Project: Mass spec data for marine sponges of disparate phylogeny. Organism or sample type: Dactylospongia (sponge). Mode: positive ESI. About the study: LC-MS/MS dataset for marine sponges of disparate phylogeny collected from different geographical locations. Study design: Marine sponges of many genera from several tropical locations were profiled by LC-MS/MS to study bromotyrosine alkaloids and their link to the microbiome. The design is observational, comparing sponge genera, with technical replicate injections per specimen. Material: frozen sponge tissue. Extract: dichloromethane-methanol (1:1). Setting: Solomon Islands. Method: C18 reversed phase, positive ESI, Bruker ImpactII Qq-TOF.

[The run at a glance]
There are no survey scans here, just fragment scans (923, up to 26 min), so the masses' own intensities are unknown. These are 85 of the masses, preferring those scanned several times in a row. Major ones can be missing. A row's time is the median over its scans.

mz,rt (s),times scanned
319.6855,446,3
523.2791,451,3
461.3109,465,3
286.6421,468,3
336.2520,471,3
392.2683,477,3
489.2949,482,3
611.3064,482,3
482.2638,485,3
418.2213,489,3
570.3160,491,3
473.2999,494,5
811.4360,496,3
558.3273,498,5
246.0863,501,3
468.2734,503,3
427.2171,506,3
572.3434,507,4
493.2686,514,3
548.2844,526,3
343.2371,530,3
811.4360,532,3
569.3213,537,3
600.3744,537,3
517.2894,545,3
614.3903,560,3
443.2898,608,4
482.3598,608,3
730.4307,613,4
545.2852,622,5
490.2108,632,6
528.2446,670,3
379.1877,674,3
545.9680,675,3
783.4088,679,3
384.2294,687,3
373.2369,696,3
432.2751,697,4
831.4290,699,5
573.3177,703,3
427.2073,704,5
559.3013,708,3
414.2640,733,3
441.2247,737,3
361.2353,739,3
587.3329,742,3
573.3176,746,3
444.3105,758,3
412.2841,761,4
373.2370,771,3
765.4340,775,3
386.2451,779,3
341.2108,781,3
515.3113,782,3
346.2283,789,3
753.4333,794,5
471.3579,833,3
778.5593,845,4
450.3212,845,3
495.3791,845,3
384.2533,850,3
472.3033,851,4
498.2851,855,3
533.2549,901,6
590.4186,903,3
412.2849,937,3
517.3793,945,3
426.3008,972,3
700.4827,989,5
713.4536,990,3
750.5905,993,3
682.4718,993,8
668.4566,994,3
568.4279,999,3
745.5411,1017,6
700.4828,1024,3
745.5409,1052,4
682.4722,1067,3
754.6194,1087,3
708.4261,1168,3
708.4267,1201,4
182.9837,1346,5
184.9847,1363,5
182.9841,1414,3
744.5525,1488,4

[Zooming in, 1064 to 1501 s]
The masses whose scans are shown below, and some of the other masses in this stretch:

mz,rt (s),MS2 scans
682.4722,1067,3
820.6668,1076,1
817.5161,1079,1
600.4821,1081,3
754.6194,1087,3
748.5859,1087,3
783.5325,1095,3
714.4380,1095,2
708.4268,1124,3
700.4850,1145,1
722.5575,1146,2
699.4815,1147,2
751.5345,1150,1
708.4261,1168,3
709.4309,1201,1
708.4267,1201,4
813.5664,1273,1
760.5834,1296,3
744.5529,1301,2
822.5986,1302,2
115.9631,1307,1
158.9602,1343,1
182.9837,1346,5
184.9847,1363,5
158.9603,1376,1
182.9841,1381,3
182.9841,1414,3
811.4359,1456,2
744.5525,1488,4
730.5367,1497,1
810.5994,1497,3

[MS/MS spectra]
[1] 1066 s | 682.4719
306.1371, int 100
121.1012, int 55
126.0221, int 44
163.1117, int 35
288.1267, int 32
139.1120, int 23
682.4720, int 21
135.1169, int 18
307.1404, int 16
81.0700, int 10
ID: Tentative composition C38H68NO7S+. (p = 0.68).
Annotated peaks:
682.4720 C38H68NO7S+ precursor
306.1371 C13H24NO5S+
288.1267 C13H22NO4S+
163.1117 C11H15O+
139.1120 C9H15O+
126.0221 C2H8NO3S+
81.0700 C6H9+

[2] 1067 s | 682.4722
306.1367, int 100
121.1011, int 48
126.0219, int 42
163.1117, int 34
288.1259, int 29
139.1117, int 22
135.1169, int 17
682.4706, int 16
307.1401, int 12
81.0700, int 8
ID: Tentative composition C38H68NO7S+. (p = 0.68).
Annotated peaks:
682.4706 C38H68NO7S+ precursor
306.1367 C13H24NO5S+
288.1259 C13H22NO4S+
163.1117 C11H15O+
139.1117 C9H15O+
126.0219 C2H8NO3S+
81.0700 C6H9+

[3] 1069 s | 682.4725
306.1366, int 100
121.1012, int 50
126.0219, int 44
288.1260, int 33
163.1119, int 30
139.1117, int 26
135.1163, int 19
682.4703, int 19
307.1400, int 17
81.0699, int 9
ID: Tentative composition C38H68NO7S+. (p = 0.68).
Annotated peaks:
682.4703 C38H68NO7S+ precursor
306.1366 C13H24NO5S+
288.1260 C13H22NO4S+
163.1119 C11H15O+
139.1117 C9H15O+
126.0219 C2H8NO3S+
81.0699 C6H9+

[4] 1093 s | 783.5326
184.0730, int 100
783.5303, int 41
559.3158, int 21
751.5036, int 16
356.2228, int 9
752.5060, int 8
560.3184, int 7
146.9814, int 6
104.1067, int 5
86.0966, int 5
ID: A weak lead: PC 34:6;O, C42H72NO9P, [M+NH4]+. This scan alone may not settle the call. (p = 0.63).
Annotated peaks:
783.5303 C42H76N2O9P+ precursor
751.5036 C41H72N2O8P+ loss of CH4O
559.3158 C27H48N2O8P+
356.2228 C22H30NO3+
184.0730 C5H15NO4P+
104.1067 C5H14NO+
86.0966 C5H12N+

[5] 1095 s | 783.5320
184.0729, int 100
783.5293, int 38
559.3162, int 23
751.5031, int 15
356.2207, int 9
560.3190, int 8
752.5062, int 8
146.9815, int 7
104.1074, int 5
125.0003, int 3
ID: A weak lead: PC 34:6;O, C42H72NO9P, [M+NH4]+. This scan alone may not settle the call. (p = 0.67).
Annotated peaks:
783.5293 C42H76N2O9P+ precursor
751.5031 C41H72N2O8P+ loss of CH4O
559.3162 C27H48N2O8P+
184.0729 C5H15NO4P+
104.1074 C5H14NO+

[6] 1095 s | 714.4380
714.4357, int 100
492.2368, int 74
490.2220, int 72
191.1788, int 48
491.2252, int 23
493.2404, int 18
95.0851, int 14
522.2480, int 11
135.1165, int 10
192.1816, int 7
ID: Small ions: 95.0851 C7H11+.

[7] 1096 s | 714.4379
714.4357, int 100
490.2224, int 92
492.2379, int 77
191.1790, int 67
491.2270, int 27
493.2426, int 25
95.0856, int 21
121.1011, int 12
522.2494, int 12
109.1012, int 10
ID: Small ions: 109.1012 C8H13+, 95.0856 C7H11+.

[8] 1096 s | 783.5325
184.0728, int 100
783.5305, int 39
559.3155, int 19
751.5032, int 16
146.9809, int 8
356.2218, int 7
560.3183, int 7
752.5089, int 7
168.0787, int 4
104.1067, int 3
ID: A weak lead: PC 34:6;O, C42H72NO9P, [M+NH4]+. This scan alone may not settle the call. (p = 0.62).
Annotated peaks:
783.5305 C42H76N2O9P+ precursor
751.5032 C41H72N2O8P+ loss of CH4O
559.3155 C27H48N2O8P+
184.0728 C5H15NO4P+

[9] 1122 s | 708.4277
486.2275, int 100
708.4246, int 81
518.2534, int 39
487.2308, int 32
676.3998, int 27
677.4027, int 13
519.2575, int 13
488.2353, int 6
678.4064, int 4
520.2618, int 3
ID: Tentative formulas, best first: C45H58NO6+, score 0.10. Precursor loses CH4O to 676.3998.

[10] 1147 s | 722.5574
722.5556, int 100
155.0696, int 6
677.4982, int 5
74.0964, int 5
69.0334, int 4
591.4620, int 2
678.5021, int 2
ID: Tentative composition C42H76NO8+.
Annotated peaks:
722.5556 C42H76NO8+ precursor
677.4982 C40H69O8+ loss of C2H7N
591.4620 C36H63O6+ loss of C6H13NO2
155.0696 C8H11O3+
74.0964 C4H12N+
69.0334 C4H5O+

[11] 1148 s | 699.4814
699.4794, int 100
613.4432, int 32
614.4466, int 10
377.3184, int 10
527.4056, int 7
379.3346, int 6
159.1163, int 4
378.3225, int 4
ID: Tentative formulas, best first: C35H72O11P+, score 0.14. Small ions: 159.1163 C12H15+.

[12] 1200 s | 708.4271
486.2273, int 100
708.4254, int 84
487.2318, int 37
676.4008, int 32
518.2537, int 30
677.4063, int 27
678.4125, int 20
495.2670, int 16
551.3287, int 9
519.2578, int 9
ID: Precursor loses CH2O to 678.4125, CH4O to 676.4008.

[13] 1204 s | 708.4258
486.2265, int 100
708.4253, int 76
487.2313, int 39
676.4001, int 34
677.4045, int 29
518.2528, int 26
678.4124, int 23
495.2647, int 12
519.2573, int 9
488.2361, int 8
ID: Tentative formulas, best first: C45H58NO6+, score 0.08. Precursor loses CH2O to 678.4124, CH4O to 676.4001.

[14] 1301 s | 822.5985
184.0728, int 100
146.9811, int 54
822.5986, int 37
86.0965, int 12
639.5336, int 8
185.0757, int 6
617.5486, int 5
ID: Tentative composition C47H85NO8P+.
Annotated peaks:
822.5986 C47H85NO8P+ precursor
617.5486 C40H73O4+
184.0728 C5H15NO4P+
86.0965 C5H12N+

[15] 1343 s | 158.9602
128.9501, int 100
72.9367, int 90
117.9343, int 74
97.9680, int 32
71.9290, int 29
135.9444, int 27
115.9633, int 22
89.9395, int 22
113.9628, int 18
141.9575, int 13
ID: Probably not a sample metabolite as such: iron adduct ion, FeC3H5NO3+. (p = 0.80)

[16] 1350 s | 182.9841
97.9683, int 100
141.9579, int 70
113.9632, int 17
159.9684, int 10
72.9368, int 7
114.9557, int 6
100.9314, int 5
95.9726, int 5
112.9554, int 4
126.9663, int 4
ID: Likely inorganic or metal-containing ion. (p = 0.80)

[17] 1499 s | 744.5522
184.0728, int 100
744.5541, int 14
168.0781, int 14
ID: C41H79NO8P+; most likely C41H78NO8P as [M+H]+. No structure assigned. This scan alone may not settle the call. (p = 0.76).
Annotated peaks:
744.5541 C41H79NO8P+ precursor
184.0728 C5H15NO4P+
168.0781 C5H15NO3P+

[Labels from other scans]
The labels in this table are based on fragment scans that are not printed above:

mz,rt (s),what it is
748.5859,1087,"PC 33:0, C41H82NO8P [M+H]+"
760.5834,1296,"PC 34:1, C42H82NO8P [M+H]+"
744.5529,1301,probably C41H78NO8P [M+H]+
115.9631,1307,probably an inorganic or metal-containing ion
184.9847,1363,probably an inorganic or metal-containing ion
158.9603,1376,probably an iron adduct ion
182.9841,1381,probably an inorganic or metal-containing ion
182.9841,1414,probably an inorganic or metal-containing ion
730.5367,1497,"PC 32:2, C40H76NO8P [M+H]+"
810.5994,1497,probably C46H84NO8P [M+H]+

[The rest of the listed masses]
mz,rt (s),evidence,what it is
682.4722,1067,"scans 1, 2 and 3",tentatively C38H68NO7S+
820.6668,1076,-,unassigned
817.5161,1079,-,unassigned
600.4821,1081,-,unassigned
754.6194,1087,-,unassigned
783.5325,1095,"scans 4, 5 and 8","tentatively PC 34:6;O, C42H72NO9P [M+NH4]+"
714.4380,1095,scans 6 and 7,unassigned
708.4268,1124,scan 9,unassigned
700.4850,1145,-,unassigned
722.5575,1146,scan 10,tentatively C42H76NO8+
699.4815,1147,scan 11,unassigned
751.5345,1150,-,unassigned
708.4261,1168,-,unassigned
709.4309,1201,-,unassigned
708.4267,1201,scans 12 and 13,unassigned
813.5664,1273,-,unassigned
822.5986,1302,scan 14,tentatively C47H85NO8P+
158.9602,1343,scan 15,probably an iron adduct ion
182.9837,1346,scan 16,probably an inorganic or metal-containing ion
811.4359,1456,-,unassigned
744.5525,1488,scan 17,probably C41H78NO8P [M+H]+